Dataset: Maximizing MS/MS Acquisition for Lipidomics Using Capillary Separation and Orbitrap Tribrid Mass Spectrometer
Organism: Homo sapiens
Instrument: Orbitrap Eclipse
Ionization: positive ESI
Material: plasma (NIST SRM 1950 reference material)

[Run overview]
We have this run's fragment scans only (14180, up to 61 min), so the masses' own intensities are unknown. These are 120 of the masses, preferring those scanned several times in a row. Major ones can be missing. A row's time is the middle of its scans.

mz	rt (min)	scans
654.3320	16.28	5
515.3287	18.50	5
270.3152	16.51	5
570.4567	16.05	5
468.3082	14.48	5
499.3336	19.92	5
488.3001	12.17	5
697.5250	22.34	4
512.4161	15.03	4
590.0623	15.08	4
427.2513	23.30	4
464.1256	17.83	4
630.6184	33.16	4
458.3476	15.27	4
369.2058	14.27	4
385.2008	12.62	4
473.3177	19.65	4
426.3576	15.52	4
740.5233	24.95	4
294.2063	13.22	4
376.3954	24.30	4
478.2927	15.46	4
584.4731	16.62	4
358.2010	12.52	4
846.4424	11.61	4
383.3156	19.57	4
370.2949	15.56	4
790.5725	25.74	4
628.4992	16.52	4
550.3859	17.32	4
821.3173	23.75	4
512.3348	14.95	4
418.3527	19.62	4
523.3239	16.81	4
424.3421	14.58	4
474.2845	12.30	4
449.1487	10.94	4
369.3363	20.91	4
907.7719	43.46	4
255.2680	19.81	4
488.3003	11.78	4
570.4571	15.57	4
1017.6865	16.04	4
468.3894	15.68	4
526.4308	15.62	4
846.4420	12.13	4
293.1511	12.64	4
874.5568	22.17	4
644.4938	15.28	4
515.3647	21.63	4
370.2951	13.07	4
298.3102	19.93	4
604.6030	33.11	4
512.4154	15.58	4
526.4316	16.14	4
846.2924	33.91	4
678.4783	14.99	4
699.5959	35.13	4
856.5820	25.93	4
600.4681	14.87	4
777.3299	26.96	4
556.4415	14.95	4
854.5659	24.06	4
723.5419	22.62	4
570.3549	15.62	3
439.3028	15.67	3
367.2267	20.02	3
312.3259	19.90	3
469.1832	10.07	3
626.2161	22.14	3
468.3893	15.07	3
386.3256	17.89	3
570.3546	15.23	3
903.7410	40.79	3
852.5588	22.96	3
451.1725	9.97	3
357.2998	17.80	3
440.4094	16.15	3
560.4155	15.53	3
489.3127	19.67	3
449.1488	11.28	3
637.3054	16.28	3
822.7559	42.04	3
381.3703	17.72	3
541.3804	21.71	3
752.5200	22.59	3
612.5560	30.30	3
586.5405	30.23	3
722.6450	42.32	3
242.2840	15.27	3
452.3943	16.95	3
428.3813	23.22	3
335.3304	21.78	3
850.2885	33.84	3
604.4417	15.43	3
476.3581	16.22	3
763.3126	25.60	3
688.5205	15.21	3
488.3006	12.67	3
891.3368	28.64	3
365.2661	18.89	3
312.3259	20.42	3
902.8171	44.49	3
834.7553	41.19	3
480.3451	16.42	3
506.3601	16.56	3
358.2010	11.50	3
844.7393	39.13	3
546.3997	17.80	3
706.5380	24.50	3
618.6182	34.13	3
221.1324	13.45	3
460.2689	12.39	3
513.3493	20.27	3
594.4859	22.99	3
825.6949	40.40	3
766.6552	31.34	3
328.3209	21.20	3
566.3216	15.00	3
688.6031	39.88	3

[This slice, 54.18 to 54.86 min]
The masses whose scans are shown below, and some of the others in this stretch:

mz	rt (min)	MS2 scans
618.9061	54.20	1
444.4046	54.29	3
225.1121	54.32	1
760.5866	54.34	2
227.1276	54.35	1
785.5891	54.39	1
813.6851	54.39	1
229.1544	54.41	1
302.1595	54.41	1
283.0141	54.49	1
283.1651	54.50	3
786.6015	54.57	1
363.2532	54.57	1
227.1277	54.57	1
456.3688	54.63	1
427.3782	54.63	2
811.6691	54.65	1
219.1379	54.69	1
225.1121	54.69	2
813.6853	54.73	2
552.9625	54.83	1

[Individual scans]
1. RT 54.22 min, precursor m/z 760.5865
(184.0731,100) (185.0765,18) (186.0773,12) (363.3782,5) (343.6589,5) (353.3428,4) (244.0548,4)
Fragments are those of a phosphatidylcholine. Mass fits PC 34:1, C42H82NO8P, as [M+H]+.
Assigned peaks: m/z 184.0731 C5H15NO4P+

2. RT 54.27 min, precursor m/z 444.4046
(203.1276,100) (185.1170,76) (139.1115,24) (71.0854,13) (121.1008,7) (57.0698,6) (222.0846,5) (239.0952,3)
Likely formula C26H50O4 ([M+NH4]+, ion C26H54NO4+). Confidence 0.96. Class: Fatty Acyls.
Assigned peaks: m/z 203.1276 C10H19O4+; m/z 185.1170 C10H17O3+; m/z 139.1115 C9H15O+; m/z 121.1008 C9H13+; m/z 71.0854 C5H11+; m/z 57.0698 C4H9+
Chance of each structure for C26H50O4 [M+NH4]+: bis (2ethylhexyl) sebacate, CCCCC(CC)COC(=O)CCCCCCCCC(=O)OCC(CC)CCCC, p=0.22; Dioctyl sebacate, CCCCCCCCOC(=O)CCCCCCCCC(=O)OCCCCCCCC, p=0.08; none of these, p=0.70

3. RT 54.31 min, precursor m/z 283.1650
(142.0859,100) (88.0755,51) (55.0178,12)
Tentative composition C14H23N2O4+. Confidence 0.74.
Assigned peaks: m/z 142.0859 C7H12NO2+; m/z 88.0755 C4H10NO+; m/z 55.0178 C3H3O+

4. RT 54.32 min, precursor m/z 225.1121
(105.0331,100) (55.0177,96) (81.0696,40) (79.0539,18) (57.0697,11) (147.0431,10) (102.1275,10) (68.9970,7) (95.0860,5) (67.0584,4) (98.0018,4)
Likely formula C12H16O4 ([M+H]+, ion C12H17O4+). Confidence 0.93.
Assigned peaks: m/z 147.0431 C9H7O2+; m/z 105.0331 C7H5O+; m/z 95.0860 C7H11+; m/z 81.0696 C6H9+; m/z 79.0539 C6H7+; m/z 68.9970 C3HO2+; m/z 57.0697 C4H9+; m/z 55.0177 C3H3O+
Chance of each structure for C12H16O4 [M+H]+: (2-prop-2-enoyloxycyclohexyl) prop-2-enoate, C=CC(=O)OC1CCCCC1OC(=O)C=C, p=0.10; (4-prop-2-enoyloxycyclohexyl) prop-2-enoate, C=CC(=O)OC1CCC(OC(=O)C=C)CC1, p=0.08; (3-prop-2-enoyloxycyclohexyl) prop-2-enoate, C=CC(=O)OC1CCCC(OC(=O)C=C)C1, p=0.03; none of these, p=0.79

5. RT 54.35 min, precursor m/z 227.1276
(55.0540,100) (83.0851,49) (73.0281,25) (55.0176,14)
Ion formula C12H19O4+; adduct and structure open. Confidence 1.00.
Assigned peaks: m/z 83.0851 C6H11+; m/z 73.0281 C3H5O2+; m/z 55.0540 C4H7+; m/z 55.0176 C3H3O+

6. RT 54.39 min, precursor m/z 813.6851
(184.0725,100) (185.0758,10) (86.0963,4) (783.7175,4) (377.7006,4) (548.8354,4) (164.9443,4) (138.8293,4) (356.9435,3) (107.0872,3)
Level 3: SM 42:2;O2 | C47H93N2O6P | [M+H]+.
Assigned peaks: m/z 184.0725 C5H15NO4P+; m/z 86.0963 C5H12N+

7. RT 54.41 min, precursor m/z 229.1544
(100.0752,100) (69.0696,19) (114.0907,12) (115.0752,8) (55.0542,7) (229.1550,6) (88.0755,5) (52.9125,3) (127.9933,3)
Tentative composition C11H21N2O3+. Confidence 0.81.
Assigned peaks: m/z 229.1550 C11H21N2O3+ precursor; m/z 115.0752 C6H11O2+; m/z 114.0907 C6H12NO+; m/z 100.0752 C5H10NO+; m/z 88.0755 C4H10NO+; m/z 69.0696 C5H9+; m/z 55.0542 C4H7+

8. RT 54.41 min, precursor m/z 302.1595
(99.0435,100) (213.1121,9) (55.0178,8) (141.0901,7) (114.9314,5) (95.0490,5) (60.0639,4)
Ion formula C14H24NO6+; adduct and structure open. Confidence 0.99.
Assigned peaks: m/z 213.1121 C11H17O4+; m/z 141.0901 C8H13O2+; m/z 99.0435 C5H7O2+; m/z 95.0490 C6H7O+; m/z 55.0178 C3H3O+

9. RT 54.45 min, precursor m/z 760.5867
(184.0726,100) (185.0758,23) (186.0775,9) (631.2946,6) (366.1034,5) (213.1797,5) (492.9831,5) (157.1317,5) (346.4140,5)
[M+H]+ of PC 34:1, C42H82NO8P (rule-based lipid annotation).
Assigned peaks: m/z 184.0726 C5H15NO4P+

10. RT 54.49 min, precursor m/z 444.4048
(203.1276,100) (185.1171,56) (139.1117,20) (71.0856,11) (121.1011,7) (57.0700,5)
Likely formula C26H50O4 ([M+NH4]+, ion C26H54NO4+). Confidence 0.96. Class: Fatty Acyls.
Assigned peaks: m/z 203.1276 C10H19O4+; m/z 185.1171 C10H17O3+; m/z 139.1117 C9H15O+; m/z 121.1011 C9H13+; m/z 71.0856 C5H11+; m/z 57.0700 C4H9+
Chance of each structure for C26H50O4 [M+NH4]+: bis (2ethylhexyl) sebacate, CCCCC(CC)COC(=O)CCCCCCCCC(=O)OCC(CC)CCCC, p=0.22; Dioctyl sebacate, CCCCCCCCOC(=O)CCCCCCCCC(=O)OCCCCCCCC, p=0.08; none of these, p=0.70

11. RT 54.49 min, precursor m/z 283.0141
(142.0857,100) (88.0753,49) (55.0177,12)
Small ions: 55.0177 C3H3O+. No formula scored well. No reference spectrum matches.

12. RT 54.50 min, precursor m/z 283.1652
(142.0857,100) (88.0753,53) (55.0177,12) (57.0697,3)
Tentative composition C14H23N2O4+. Confidence 0.74.
Assigned peaks: m/z 142.0857 C7H12NO2+; m/z 88.0753 C4H10NO+; m/z 55.0177 C3H3O+

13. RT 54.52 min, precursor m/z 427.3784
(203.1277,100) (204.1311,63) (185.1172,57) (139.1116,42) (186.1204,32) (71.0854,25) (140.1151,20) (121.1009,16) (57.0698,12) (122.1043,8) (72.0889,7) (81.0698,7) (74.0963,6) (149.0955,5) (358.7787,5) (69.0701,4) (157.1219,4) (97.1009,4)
Likely formula C26H50O4 ([M+H]+, ion C26H51O4+). Confidence 0.99. Class: Fatty Acyls.
Assigned peaks: m/z 203.1277 C10H19O4+; m/z 185.1172 C10H17O3+; m/z 149.0955 C10H13O+; m/z 139.1116 C9H15O+; m/z 121.1009 C9H13+; m/z 81.0698 C6H9+; m/z 71.0854 C5H11+; m/z 69.0701 C5H9+; m/z 57.0698 C4H9+
Chance of each structure for C26H50O4 [M+H]+: bis (2ethylhexyl) sebacate, CCCCC(CC)COC(=O)CCCCCCCCC(=O)OCC(CC)CCCC, p=0.10; Dioctyl sebacate, CCCCCCCCOC(=O)CCCCCCCCC(=O)OCCCCCCCC, p=0.10; bis(6-methylheptyl) decanedioate, CC(C)CCCCCOC(=O)CCCCCCCCC(=O)OCCCCCC(C)C, p=0.03; none of these, p=0.77

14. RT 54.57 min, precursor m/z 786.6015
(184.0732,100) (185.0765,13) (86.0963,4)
phosphatidylcholine; PC 36:2; C44H84NO8P; [M+H]+.
Assigned peaks: m/z 184.0732 C5H15NO4P+

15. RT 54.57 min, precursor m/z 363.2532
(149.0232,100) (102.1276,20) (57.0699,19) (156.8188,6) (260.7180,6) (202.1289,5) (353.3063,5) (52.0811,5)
Ion formula C22H35O4+; adduct and structure open. Confidence 0.90. Class: Benzene and substituted derivatives.
Assigned peaks: m/z 149.0232 C8H5O3+; m/z 57.0699 C4H9+
Chance of each structure for C22H34O4 [M+H]+: Diisoheptyl phthalate, CC(C)CCCCOC(=O)c1ccccc1C(=O)OCCCCC(C)C, p=0.17; Diheptyl phthalate, CCCCCCCOC(=O)c1ccccc1C(=O)OCCCCCCC, p=0.16; 2-tetradecoxycarbonylbenzoic acid, CCCCCCCCCCCCCCOC(=O)c1ccccc1C(=O)O, p=0.05; 2-(12-methyltridecoxycarbonyl)benzoic acid, CC(C)CCCCCCCCCCCOC(=O)c1ccccc1C(=O)O, p=0.04; 2-O-nonyl 1-O-pentyl benzene-1,2-dicarboxylate, CCCCCCCCCOC(=O)c1ccccc1C(=O)OCCCCC, p=0.04; none of these, p=0.54

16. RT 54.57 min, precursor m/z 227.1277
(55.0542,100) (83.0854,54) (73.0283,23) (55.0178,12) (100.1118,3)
Ion formula C12H19O4+; adduct and structure open. Confidence 1.00.
Assigned peaks: m/z 83.0854 C6H11+; m/z 73.0283 C3H5O2+; m/z 55.0542 C4H7+; m/z 55.0178 C3H3O+

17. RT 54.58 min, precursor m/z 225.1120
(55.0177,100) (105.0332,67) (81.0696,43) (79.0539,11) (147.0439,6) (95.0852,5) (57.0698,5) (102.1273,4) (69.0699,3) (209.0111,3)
Ion formula C12H17O4+; adduct and structure open. Confidence 0.99.
Assigned peaks: m/z 147.0439 C9H7O2+; m/z 105.0332 C7H5O+; m/z 95.0852 C7H11+; m/z 81.0696 C6H9+; m/z 79.0539 C6H7+; m/z 57.0698 C4H9+; m/z 55.0177 C3H3O+

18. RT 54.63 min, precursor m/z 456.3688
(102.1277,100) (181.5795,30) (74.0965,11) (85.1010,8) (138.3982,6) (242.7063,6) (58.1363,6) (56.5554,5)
Tentative composition C26H50NO5+. Confidence 0.68.
Assigned peaks: m/z 102.1277 C6H16N+; m/z 85.1010 C6H13+; m/z 74.0965 C4H12N+

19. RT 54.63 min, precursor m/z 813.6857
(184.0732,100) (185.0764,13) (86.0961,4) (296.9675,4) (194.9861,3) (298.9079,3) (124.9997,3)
sphingomyelin; SM 42:2;O2; C47H93N2O6P; [M+H]+.
Assigned peaks: m/z 184.0732 C5H15NO4P+

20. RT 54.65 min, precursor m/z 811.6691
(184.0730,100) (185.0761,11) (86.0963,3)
[M+H]+ of SM 42:3;O2, C47H91N2O6P (rule-based lipid annotation). Sum composition; the individual chains are not resolved.
Assigned peaks: m/z 184.0730 C5H15NO4P+

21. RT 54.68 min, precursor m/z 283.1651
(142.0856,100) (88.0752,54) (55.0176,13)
Tentative composition C14H23N2O4+. Confidence 0.74.
Assigned peaks: m/z 142.0856 C7H12NO2+; m/z 88.0752 C4H10NO+; m/z 55.0176 C3H3O+

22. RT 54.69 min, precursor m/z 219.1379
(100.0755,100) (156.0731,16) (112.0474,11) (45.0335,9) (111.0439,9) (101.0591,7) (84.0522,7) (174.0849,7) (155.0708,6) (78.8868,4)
Small ions: 111.0439 C6H7O2+, 101.0591 C5H9O2+, 45.0335 C2H5O+. No formula scored well. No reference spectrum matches.

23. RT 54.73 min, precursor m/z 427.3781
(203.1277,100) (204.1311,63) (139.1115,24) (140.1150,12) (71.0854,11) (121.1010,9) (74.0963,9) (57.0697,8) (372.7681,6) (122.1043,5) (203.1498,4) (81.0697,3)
Likely formula C26H50O4 ([M+H]+, ion C26H51O4+). Confidence 0.99. Class: Fatty Acyls.
Assigned peaks: m/z 203.1277 C10H19O4+; m/z 139.1115 C9H15O+; m/z 121.1010 C9H13+; m/z 71.0854 C5H11+; m/z 57.0697 C4H9+

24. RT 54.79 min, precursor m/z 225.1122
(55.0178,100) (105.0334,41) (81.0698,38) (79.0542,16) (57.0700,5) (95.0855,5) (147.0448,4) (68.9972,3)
Ion formula C12H17O4+; adduct and structure open. Confidence 0.99.
Assigned peaks: m/z 105.0334 C7H5O+; m/z 95.0855 C7H11+; m/z 81.0698 C6H9+; m/z 79.0542 C6H7+; m/z 57.0700 C4H9+; m/z 55.0178 C3H3O+

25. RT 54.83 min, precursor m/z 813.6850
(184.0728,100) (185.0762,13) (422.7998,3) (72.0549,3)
Lipid SM 42:2;O2 (C47H93N2O6P, [M+H]+); chains and positions are not fixed. Confidence 0.94.
Assigned peaks: m/z 184.0728 C5H15NO4P+

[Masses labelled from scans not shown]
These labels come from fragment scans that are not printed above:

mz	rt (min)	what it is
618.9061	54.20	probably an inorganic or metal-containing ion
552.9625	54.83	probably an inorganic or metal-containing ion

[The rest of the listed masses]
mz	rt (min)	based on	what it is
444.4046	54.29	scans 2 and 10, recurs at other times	probably C26H50O4 [M+NH4]+ (perhaps background, or a peak's tail)
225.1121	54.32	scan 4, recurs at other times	probably C12H16O4 [M+H]+ (perhaps background, or a peak's tail)
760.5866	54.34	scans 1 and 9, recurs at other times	PC 34:1, C42H82NO8P [M+H]+ (perhaps background, or a peak's tail)
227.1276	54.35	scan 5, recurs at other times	C12H19O4+ (perhaps background, or a peak's tail)
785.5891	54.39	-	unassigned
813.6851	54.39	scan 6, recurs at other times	SM 42:2;O2, C47H93N2O6P [M+H]+ (perhaps background, or a peak's tail)
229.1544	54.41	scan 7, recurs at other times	tentatively C11H21N2O3+ (perhaps background, or a peak's tail)
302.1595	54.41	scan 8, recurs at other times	C14H24NO6+ (perhaps background, or a peak's tail)
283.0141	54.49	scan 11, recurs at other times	unassigned (perhaps background, or a peak's tail)
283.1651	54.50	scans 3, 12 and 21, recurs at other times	tentatively C14H23N2O4+ (perhaps background, or a peak's tail)
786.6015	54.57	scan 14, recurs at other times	PC 36:2, C44H84NO8P [M+H]+ (perhaps background, or a peak's tail)
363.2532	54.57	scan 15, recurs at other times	C22H35O4+ (perhaps background, or a peak's tail)
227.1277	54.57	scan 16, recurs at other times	C12H19O4+ (perhaps background, or a peak's tail)
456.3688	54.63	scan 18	tentatively C26H50NO5+
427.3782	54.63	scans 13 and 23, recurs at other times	probably C26H50O4 [M+H]+ (perhaps background, or a peak's tail)
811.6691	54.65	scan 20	SM 42:3;O2, C47H91N2O6P [M+H]+
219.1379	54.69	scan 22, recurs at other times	unassigned (perhaps background, or a peak's tail)
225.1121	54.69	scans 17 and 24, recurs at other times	C12H17O4+ (perhaps background, or a peak's tail)
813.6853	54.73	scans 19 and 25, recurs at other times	SM 42:2;O2, C47H93N2O6P [M+H]+ (perhaps background, or a peak's tail)